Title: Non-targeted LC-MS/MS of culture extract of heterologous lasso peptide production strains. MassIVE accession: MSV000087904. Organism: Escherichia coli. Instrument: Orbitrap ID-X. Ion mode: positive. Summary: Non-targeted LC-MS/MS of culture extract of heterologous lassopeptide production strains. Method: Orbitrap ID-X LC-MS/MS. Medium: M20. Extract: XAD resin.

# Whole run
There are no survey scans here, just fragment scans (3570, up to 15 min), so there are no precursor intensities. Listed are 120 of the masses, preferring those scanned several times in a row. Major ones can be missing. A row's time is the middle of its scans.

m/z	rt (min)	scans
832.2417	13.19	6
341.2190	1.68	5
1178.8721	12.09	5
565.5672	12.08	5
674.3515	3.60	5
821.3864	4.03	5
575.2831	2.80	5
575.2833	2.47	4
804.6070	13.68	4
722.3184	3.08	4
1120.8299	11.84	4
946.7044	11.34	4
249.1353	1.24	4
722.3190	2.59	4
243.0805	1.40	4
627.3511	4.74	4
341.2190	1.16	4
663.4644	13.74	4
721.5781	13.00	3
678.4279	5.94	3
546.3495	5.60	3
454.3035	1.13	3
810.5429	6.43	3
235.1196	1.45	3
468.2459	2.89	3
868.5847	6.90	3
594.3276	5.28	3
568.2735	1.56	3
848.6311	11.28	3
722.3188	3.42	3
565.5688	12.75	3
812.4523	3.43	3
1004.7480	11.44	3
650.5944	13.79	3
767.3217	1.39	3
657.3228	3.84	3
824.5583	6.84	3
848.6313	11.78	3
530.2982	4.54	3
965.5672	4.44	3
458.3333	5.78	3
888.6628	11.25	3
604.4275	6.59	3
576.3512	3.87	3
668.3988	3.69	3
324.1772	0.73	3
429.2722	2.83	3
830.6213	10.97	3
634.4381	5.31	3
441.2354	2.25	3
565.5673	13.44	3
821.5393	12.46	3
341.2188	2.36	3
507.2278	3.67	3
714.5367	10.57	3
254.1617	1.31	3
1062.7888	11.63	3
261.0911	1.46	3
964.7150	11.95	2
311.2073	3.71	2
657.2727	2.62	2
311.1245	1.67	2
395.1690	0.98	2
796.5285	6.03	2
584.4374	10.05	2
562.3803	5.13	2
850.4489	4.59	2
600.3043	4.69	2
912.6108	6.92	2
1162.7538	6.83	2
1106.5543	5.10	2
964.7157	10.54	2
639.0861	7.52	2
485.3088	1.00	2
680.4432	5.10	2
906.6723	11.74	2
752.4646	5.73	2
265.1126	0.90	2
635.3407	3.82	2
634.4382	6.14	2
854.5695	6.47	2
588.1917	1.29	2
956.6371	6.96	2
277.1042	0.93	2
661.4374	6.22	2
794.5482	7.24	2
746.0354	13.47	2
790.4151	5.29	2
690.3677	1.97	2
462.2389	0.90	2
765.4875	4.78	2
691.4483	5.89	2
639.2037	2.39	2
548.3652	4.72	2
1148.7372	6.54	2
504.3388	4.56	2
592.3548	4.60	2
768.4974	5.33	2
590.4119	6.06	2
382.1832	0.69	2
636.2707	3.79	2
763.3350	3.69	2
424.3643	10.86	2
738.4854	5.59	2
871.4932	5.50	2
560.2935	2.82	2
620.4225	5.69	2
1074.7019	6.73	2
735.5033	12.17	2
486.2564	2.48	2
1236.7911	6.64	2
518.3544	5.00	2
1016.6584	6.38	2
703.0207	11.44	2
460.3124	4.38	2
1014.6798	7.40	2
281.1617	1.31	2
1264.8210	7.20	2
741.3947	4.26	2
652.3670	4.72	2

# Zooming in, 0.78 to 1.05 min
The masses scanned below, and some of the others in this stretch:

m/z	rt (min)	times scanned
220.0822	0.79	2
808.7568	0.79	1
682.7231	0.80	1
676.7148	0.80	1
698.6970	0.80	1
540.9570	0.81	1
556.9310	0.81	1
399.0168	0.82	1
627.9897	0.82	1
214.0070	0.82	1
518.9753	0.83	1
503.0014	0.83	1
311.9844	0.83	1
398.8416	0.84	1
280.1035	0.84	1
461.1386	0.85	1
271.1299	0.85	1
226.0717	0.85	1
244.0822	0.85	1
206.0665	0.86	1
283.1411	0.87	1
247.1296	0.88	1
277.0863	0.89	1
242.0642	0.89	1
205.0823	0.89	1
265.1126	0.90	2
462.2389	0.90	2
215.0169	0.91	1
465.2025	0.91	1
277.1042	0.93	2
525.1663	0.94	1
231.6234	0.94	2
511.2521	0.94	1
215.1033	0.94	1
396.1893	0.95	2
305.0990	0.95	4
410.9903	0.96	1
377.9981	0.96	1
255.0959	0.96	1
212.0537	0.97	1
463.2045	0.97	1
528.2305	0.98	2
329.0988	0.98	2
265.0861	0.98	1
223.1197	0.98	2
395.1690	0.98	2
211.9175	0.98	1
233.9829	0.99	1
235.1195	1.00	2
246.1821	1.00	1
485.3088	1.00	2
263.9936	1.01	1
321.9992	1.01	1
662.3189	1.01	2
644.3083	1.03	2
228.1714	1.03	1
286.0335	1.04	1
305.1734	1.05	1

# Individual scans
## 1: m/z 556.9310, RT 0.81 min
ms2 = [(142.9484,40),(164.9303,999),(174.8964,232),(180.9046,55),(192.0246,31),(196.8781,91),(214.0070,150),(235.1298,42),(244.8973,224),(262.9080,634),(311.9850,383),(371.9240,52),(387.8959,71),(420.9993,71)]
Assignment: Reads as inorganic or metal-containing ion.

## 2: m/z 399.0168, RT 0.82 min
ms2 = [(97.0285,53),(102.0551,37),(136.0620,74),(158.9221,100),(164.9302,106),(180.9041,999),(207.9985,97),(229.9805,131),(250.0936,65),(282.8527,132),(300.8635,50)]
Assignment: Reads as inorganic or metal-containing ion.

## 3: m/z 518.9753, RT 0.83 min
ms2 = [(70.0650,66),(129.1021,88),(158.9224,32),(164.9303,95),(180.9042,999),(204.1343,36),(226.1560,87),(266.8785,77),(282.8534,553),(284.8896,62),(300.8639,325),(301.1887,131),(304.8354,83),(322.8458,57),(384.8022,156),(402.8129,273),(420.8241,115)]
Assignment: Reads as inorganic or metal-containing ion.

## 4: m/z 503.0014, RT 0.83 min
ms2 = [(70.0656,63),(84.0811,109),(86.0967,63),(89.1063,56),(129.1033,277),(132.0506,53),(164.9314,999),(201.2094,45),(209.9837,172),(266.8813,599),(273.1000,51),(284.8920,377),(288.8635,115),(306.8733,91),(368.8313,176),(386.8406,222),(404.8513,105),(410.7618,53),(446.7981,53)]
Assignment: Reads as inorganic or metal-containing ion.

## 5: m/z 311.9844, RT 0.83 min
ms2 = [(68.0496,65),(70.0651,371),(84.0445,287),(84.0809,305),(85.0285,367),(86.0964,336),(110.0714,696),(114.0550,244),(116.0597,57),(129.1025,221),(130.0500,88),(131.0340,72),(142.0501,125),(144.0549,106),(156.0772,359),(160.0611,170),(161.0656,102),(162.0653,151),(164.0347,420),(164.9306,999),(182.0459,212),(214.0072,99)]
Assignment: Low-mass fragments fit 110.0714 C5H8N3+, 86.0964 C5H12N+, 85.0285 C4H5O2+, 84.0809 C5H10N+, 84.0445 C4H6NO+, 70.0651 C4H8N+, 68.0496 C4H6N+.

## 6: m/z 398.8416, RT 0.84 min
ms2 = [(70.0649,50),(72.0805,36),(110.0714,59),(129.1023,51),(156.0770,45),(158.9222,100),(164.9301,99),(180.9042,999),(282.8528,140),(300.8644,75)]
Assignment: Reads as inorganic or metal-containing ion.

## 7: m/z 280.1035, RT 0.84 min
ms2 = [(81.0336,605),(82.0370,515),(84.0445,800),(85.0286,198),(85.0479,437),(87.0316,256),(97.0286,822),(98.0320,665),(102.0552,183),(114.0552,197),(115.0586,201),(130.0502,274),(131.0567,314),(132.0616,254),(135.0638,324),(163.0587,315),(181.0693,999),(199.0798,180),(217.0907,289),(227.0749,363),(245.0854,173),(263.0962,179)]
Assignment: Composition C10H18NO8+; not identified further. A better scan would help confirm this.

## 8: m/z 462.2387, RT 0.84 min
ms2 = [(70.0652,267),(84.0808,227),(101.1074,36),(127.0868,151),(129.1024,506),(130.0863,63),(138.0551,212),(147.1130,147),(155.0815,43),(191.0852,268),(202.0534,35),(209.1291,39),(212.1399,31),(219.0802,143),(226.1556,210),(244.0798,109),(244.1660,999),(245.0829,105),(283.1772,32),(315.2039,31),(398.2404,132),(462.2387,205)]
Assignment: C19H36N5O6S+; most likely C19H35N5O6S as [M+H]+. No structure assigned. Likely class: Polypeptides.
Peak formulas, by exact mass:
462.2387 = C19H36N5O6S+ precursor
398.2404 = C18H32N5O5+ (loss of CH4OS)
244.1660 = C11H22N3O3+
244.0798 = C14H14NOS+
226.1556 = C11H20N3O2+
155.0815 = C7H11N2O2+
147.1130 = C6H15N2O2+
138.0551 = C7H8NO2+
130.0863 = C6H12NO2+
129.1024 = C6H13N2O+
127.0868 = C6H11N2O+
84.0808 = C5H10N+
70.0652 = C4H8N+
Possible structures for C19H35N5O6S [M+H]+ (probability):
CC(NC(=O)C(N)CCS(C)=O)C(=O)N1CCCC1C(=O)NC(CCCCN)C(=O)O (in silico) 0.11
not listed 0.89

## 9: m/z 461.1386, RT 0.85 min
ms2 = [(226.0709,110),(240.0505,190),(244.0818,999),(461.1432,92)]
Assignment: C16H26N2NaO12+; most likely C16H26N2O12 as [M+Na]+. No structure assigned. Likely class: Organooxygen compounds.
Peak formulas, by exact mass:
461.1432 = C16H26N2NaO12+ precursor
244.0818 = C10H14NO6+
240.0505 = C10H10NO6+
226.0709 = C10H12NO5+

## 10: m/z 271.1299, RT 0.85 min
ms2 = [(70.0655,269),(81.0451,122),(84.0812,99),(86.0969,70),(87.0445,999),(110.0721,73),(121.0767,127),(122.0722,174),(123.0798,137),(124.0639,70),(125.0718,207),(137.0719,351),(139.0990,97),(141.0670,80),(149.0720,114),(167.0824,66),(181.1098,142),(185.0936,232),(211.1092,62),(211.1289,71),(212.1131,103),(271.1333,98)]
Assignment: Neutral losses: C6H10O4 to 125.0718. Low-mass fragments fit 121.0767 C7H9N2+, 87.0445 C4H7O2+, 86.0969 C5H12N+, 84.0812 C5H10N+, 81.0451 C4H5N2+, 70.0655 C4H8N+.

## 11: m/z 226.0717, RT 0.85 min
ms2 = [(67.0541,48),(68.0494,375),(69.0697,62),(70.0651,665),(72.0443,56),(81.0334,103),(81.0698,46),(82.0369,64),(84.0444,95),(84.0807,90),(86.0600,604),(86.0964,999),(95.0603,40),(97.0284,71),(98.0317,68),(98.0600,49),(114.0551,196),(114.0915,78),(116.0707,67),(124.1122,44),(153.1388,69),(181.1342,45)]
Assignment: Composition C10H12NO5+; not identified further. Likely class: Carboxylic acids and derivatives. A better scan would help confirm this.
Peak formulas, by exact mass:
114.0551 = C5H8NO2+ (loss of C5H4O3)
98.0600 = C5H8NO+ (loss of C5H4O4)
97.0284 = C5H5O2+ (loss of C5H7NO3)
86.0600 = C4H8NO+ (loss of C6H4O4)
84.0444 = C4H6NO+ (loss of C6H6O4)
81.0698 = C6H9+ (loss of C4H3NO5)
81.0334 = C5H5O+ (loss of C5H7NO4)
72.0443 = C3H6NO+ (loss of C7H6O4)
70.0651 = C4H8N+ (loss of C6H4O5)
69.0697 = C5H9+ (loss of C5H3NO5)
68.0494 = C4H6N+ (loss of C6H6O5)
67.0541 = C5H7+ (loss of C5H5NO5)

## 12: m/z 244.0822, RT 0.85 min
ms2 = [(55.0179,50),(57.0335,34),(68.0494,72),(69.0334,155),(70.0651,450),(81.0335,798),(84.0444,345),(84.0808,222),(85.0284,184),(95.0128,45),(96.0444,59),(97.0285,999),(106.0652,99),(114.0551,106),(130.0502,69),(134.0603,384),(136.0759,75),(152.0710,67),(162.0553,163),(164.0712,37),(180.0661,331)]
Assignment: Composition C10H14NO6+; not identified further. Likely class: Carboxylic acids and derivatives.
Peak formulas, by exact mass:
180.0661 = C9H10NO3+ (loss of CH2O2 + H2O)
162.0553 = C9H8NO2+
152.0710 = C8H10NO2+ (loss of C2H4O4)
136.0759 = C8H10NO+ (loss of C2H4O5)
134.0603 = C8H8NO+ (loss of C2H6O5)
130.0502 = C5H8NO3+ (loss of C5H6O3)
114.0551 = C5H8NO2+ (loss of C5H6O4)
106.0652 = C7H8N+ (loss of C3H6O6)
97.0285 = C5H5O2+ (loss of C5H9NO4)
96.0444 = C5H6NO+ (loss of C5H8O5)
95.0128 = C5H3O2+ (loss of C5H11NO4)
85.0284 = C4H5O2+ (loss of C6H9NO4)
84.0808 = C5H10N+ (loss of C5H4O6)
84.0444 = C4H6NO+ (loss of C6H8O5)
81.0335 = C5H5O+ (loss of C5H9NO5)
70.0651 = C4H8N+ (loss of C6H6O6)
69.0334 = C4H5O+ (loss of C6H9NO5)
68.0494 = C4H6N+ (loss of C6H8O6)
55.0179 = C3H3O+ (loss of C7H11NO5)

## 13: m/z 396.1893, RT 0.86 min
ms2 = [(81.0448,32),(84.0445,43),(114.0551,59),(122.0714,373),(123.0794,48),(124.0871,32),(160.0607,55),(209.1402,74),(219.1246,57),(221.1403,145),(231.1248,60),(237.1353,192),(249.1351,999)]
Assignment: Low-mass fragments fit 160.0607 C6H10NO4+, 122.0714 C6H8N3+, 114.0551 C5H8NO2+. Tentative formulas, best first: C17H26N5O6+ 0.24.

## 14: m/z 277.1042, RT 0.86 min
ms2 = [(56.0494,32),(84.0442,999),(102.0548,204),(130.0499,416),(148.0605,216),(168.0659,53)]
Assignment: .gamma.-Glutamyl-L-glutamic Acid, C10H16N2O7, [M+H]+, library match (level 2). SMILES NC(CCC(=O)NC(CCC(=O)O)C(=O)O)C(=O)O. (Organic acids and derivatives / Carboxylic acids and derivatives).
Peak formulas, by exact mass:
168.0659 = C8H10NO3+ (loss of C2H7NO4)
148.0605 = C5H10NO4+ from *NC(CCC(=O)O)C(=O)O
130.0499 = C5H8NO3+ from *C(=O)CCC(N)C(=O)O
102.0548 = C4H8NO2+ from *CCC(N)C(=O)O
84.0442 = C4H6NO+ (loss of C6H11NO6)
56.0494 = C3H6N+

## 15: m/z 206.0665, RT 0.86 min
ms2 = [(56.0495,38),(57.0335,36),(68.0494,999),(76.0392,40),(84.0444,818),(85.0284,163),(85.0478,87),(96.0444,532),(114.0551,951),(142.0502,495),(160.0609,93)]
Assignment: C7H12NO6+; most likely C7H11NO6 as [M+H]+. No structure assigned. Likely class: Carboxylic acids and derivatives.
Peak formulas, by exact mass:
160.0609 = C6H10NO4+ (loss of CH2O2)
142.0502 = C6H8NO3+ (loss of CH2O2 + H2O)
114.0551 = C5H8NO2+ (loss of C2H4O4)
96.0444 = C5H6NO+ (loss of C2H6O5)
85.0284 = C4H5O2+ (loss of C3H7NO4)
84.0444 = C4H6NO+ (loss of C3H6O5)
68.0494 = C4H6N+ (loss of C3H6O6)
Possible structures for C7H11NO6 [M+H]+ (probability):
2-(carboxymethylamino)pentanedioic acid, O=C(O)CCC(NCC(=O)O)C(=O)O 0.49
not listed 0.51

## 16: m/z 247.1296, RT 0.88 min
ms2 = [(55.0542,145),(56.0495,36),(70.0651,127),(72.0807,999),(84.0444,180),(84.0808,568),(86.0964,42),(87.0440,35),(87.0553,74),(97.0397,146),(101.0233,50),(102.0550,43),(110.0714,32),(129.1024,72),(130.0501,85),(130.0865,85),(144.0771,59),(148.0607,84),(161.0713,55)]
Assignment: C10H19N2O5+; most likely C10H18N2O5 as [M+H]+. No structure assigned. Likely class: Carboxylic acids and derivatives.
Peak formulas, by exact mass:
161.0713 = C9H9N2O+
148.0607 = C5H10NO4+ (loss of C5H9NO)
130.0865 = C6H12NO2+ (loss of C4H7NO3)
130.0501 = C5H8NO3+ (loss of C5H11NO2)
129.1024 = C6H13N2O+ (loss of C4H6O4)
102.0550 = C4H8NO2+ (loss of C6H11NO3)
101.0233 = C4H5O3+ (loss of C6H14N2O2)
97.0397 = C4H5N2O+ (loss of C6H14O4)
87.0553 = C3H7N2O+ (loss of C7H12O4)
86.0964 = C5H12N+ (loss of C5H7NO5)
84.0808 = C5H10N+ (loss of C5H9NO5)
84.0444 = C4H6NO+ (loss of C6H13NO4)
72.0807 = C4H10N+ (loss of C6H9NO5)
70.0651 = C4H8N+ (loss of C6H11NO5)
55.0542 = C4H7+ (loss of C6H12N2O5)

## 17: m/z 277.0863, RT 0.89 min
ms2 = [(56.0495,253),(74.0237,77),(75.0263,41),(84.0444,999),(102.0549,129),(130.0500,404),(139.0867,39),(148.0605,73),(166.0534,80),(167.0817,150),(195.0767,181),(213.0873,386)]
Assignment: Composition C10H17N2O5S+; not identified further. Likely class: Carboxylic acids and derivatives.
Peak formulas, by exact mass:
213.0873 = C9H13N2O4+ (loss of CH4OS)
195.0767 = C9H11N2O3+
167.0817 = C8H11N2O2+ (loss of C2H6O3S)
166.0534 = C5H12NO3S+ (loss of C5H5NO2)
148.0605 = C5H10NO4+ (loss of C5H7NOS)
130.0500 = C5H8NO3+ (loss of C5H9NO2S)
102.0549 = C4H8NO2+ (loss of C6H9NO3S)
84.0444 = C4H6NO+ (loss of C6H11NO4S)
75.0263 = C3H7S+
74.0237 = C2H4NO2+
56.0495 = C3H6N+

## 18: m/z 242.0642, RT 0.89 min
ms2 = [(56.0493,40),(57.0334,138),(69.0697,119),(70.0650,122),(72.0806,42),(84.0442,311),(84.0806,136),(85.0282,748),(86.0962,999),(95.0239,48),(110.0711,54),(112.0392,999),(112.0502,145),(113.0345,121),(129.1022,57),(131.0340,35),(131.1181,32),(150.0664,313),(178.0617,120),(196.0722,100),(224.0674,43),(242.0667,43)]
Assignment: C8H13NNaO6+; most likely C8H13NO6 as [M+Na]+. No structure assigned. Likely class: Carboxylic acids and derivatives. Another ion of the same compound would help confirm this.
Peak formulas, by exact mass:
112.0392 = C5H6NO2+ (loss of C3H7NaO4)
86.0962 = C5H12N+ (loss of C3HNaO6)
85.0282 = C4H5O2+ (loss of C4H8NNaO4)
84.0806 = C5H10N+ (loss of C3H3NaO6)
84.0442 = C4H6NO+ (loss of C4H7NaO5)
72.0806 = C4H10N+ (loss of C4H3NaO6)
70.0650 = C4H8N+ (loss of C4H5NaO6)
69.0697 = C5H9+ (loss of C3H4NNaO6)
57.0334 = C3H5O+ (loss of C5H8NNaO5)

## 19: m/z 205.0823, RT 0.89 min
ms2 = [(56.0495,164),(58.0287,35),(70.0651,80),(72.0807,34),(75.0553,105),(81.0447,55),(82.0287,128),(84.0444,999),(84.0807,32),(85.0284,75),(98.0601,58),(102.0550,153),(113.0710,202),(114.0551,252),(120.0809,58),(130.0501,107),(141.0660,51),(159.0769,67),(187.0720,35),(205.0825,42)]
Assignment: C7H13N2O5+; most likely C7H12N2O5 as [M+H]+. No structure assigned. Likely class: Carboxylic acids and derivatives.
Peak formulas, by exact mass:
205.0825 = C7H13N2O5+ precursor
159.0769 = C6H11N2O3+ (loss of CH2O2)
141.0660 = C6H9N2O2+ (loss of CH2O2 + H2O)
130.0501 = C5H8NO3+ (loss of C2H5NO2)
114.0551 = C5H8NO2+ (loss of C2H5NO3)
113.0710 = C5H9N2O+ (loss of C2H4O4)
102.0550 = C4H8NO2+ (loss of C3H5NO3)
98.0601 = C5H8NO+ (loss of C2H5NO4)
85.0284 = C4H5O2+ (loss of C3H8N2O3)
84.0444 = C4H6NO+ (loss of C3H7NO4)
82.0287 = C4H4NO+ (loss of C3H9NO4)
81.0447 = C4H5N2+ (loss of C3H8O5)
75.0553 = C2H7N2O+ (loss of C5H6O4)
70.0651 = C4H8N+ (loss of C3H5NO5)
56.0495 = C3H6N+ (loss of C4H7NO5)

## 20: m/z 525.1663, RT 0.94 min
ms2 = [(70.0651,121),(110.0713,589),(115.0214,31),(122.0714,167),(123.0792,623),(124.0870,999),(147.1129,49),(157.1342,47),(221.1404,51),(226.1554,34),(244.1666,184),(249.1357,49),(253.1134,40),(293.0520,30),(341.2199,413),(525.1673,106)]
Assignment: Low-mass fragments fit 124.0870 C6H10N3+, 122.0714 C6H8N3+, 110.0713 C5H8N3+, 70.0651 C4H8N+.

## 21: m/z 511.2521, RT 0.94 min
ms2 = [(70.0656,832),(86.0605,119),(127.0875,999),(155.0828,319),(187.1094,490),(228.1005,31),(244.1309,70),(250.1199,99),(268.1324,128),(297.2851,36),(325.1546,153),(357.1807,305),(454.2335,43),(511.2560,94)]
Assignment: [M+H]+ of C22H34N6O8; a weak lead is CC(NC(=O)C1CCCN1C(=O)CNC(=O)C1CC(O)CN1C(=O)C1CCCN1C(=O)CN)C(=O)O or something close to it. Likely class: Polypeptides.
Peak formulas, by exact mass:
511.2560 = C22H35N6O8+ precursor
357.1807 = C20H25N2O4+ (loss of C2H10N4O4)
325.1546 = C19H21N2O3+
127.0875 = C6H11N2O+
86.0605 = C4H8NO+
70.0656 = C4H8N+

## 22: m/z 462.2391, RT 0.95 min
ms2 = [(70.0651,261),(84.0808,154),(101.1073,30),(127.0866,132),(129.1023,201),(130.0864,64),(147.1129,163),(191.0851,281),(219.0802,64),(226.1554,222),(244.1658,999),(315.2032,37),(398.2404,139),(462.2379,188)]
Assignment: C19H36N5O6S+; most likely C19H35N5O6S as [M+H]+. No structure assigned. Likely class: Polypeptides.
Peak formulas, by exact mass:
462.2379 = C19H36N5O6S+ precursor
398.2404 = C18H32N5O5+ (loss of CH4OS)
244.1658 = C11H22N3O3+
226.1554 = C11H20N3O2+
147.1129 = C6H15N2O2+
130.0864 = C6H12NO2+
129.1023 = C6H13N2O+
127.0866 = C6H11N2O+
84.0808 = C5H10N+
70.0651 = C4H8N+
Possible structures for C19H35N5O6S [M+H]+ (probability):
CC(NC(=O)C(N)CCS(C)=O)C(=O)N1CCCC1C(=O)NC(CCCCN)C(=O)O (in silico) 0.13
not listed 0.87

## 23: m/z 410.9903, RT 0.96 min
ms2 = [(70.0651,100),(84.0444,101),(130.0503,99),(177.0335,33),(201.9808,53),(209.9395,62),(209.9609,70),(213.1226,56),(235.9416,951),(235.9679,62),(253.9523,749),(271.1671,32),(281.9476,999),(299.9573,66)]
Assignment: Reads as inorganic or metal-containing ion.

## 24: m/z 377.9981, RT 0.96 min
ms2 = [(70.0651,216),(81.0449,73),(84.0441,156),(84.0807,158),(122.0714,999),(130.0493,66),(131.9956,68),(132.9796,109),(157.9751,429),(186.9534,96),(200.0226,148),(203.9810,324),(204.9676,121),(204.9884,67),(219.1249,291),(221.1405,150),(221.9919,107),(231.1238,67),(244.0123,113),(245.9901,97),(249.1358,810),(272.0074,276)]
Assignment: Low-mass fragments fit 130.0493 C5H8NO3+, 122.0714 C6H8N3+, 84.0807 C5H10N+, 84.0441 C4H6NO+, 81.0449 C4H5N2+, 70.0651 C4H8N+.

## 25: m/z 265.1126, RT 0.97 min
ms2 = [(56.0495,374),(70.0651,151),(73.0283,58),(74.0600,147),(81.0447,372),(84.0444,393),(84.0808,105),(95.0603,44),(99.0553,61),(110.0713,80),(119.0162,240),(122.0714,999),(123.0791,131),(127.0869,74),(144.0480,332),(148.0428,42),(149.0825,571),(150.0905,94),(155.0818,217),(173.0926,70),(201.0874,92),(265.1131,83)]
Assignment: Composition C12H17N4OS+; not identified further.
Peak formulas, by exact mass:
265.1131 = C12H17N4OS+ precursor
149.0825 = C7H9N4+ (loss of C5H8OS)
144.0480 = C6H10NOS+ (loss of C6H7N3)
127.0869 = C6H11N2O+ (loss of C6H6N2S)
123.0791 = C6H9N3+•
122.0714 = C6H8N3+ (loss of C6H9NOS)
110.0713 = C5H8N3+ (loss of C7H9NOS)
99.0553 = C4H7N2O+ (loss of C8H10N2S)
95.0603 = C5H7N2+ (loss of C7H10N2OS)
84.0808 = C5H10N+ (loss of C7H7N3OS)
84.0444 = C4H6NO+ (loss of C8H11N3S)
81.0447 = C4H5N2+ (loss of C8H12N2OS)
74.0600 = C3H8NO+ (loss of C9H9N3S)
70.0651 = C4H8N+ (loss of C8H9N3OS)
56.0495 = C3H6N+

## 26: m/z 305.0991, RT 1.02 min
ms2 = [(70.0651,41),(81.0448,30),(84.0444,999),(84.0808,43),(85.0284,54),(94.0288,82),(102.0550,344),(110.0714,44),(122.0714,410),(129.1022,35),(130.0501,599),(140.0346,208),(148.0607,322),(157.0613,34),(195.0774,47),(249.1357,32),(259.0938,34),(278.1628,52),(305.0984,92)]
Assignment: C11H17N2O8+; most likely C11H16N2O8 as [M+H]+. No structure assigned. Likely class: Carboxylic acids and derivatives.
Peak formulas, by exact mass:
305.0984 = C11H17N2O8+ precursor
195.0774 = C9H11N2O3+ (loss of C2H6O5)
148.0607 = C5H10NO4+ (loss of C6H7NO4)
140.0346 = C6H6NO3+ (loss of C5H11NO5)
130.0501 = C5H8NO3+ (loss of C6H9NO5)
102.0550 = C4H8NO2+
94.0288 = C5H4NO+
85.0284 = C4H5O2+
84.0808 = C5H10N+
84.0444 = C4H6NO+
70.0651 = C4H8N+
Possible structures for C11H16N2O8 [M+H]+ (probability):
NC(CCC(=O)O)C(=O)C(=O)NC(CCC(=O)O)C(=O)O 0.05
O=C(O)CCC(N=CNC(CCC(=O)O)C(=O)O)C(=O)O (in silico) 0.05
not listed 0.90

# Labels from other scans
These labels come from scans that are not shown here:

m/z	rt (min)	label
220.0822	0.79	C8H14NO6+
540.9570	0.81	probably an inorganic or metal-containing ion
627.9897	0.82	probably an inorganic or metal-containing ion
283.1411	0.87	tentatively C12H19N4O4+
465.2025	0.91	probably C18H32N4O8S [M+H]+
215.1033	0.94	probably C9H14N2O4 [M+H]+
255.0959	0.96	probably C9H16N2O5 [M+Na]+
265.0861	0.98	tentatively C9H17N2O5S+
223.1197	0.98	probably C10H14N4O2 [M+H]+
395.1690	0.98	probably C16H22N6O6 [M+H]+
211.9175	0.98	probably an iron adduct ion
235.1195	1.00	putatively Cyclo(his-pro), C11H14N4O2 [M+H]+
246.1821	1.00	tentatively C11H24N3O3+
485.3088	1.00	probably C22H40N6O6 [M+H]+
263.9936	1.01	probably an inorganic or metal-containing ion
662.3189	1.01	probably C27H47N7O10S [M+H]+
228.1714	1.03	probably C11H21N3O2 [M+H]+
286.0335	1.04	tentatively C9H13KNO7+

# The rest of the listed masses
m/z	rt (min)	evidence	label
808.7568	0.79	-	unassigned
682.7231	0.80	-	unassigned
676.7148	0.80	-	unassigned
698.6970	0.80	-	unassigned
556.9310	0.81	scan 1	probably an inorganic or metal-containing ion
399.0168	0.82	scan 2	probably an inorganic or metal-containing ion
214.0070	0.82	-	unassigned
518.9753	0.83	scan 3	probably an inorganic or metal-containing ion
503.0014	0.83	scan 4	probably an inorganic or metal-containing ion
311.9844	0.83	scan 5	unassigned
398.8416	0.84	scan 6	probably an inorganic or metal-containing ion
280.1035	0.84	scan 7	probably C10H18NO8+
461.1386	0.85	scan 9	probably C16H26N2O12 [M+Na]+
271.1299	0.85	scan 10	unassigned
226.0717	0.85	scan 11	probably C10H12NO5+
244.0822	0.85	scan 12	C10H14NO6+
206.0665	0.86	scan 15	probably C7H11NO6 [M+H]+
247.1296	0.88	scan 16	probably C10H18N2O5 [M+H]+
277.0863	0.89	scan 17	C10H17N2O5S+
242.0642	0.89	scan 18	probably C8H13NO6 [M+Na]+
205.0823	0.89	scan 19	probably C7H12N2O5 [M+H]+
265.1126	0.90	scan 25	C12H17N4OS+
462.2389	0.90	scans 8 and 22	probably C19H35N5O6S [M+H]+
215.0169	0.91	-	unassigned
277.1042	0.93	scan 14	putatively .gamma.-Glutamyl-L-glutamic Acid, C10H16N2O7 [M+H]+
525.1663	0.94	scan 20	unassigned
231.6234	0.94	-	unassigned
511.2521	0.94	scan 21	tentatively CC(NC(=O)C1CCCN1C(=O)CNC(=O)C1CC(O)CN1C(=O)C1CCCN1C(=O)CN)C(=O)O or an isomer, C22H34N6O8 [M+H]+
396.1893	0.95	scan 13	unassigned
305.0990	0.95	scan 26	probably C11H16N2O8 [M+H]+
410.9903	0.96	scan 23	probably an inorganic or metal-containing ion
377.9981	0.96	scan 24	unassigned
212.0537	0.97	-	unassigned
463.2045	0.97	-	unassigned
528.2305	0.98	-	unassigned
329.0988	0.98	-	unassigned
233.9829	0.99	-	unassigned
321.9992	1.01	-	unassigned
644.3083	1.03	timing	probably [M+H-H2O]+ of the molecule that gives 662.3189 (C27H47N7O10S)
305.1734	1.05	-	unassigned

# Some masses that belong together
- At 1.01 min, 2 masses probably come from one molecule, C27H47N7O10S: 662.3189 [M+H]+ and 644.3083 [M+H-H2O]+.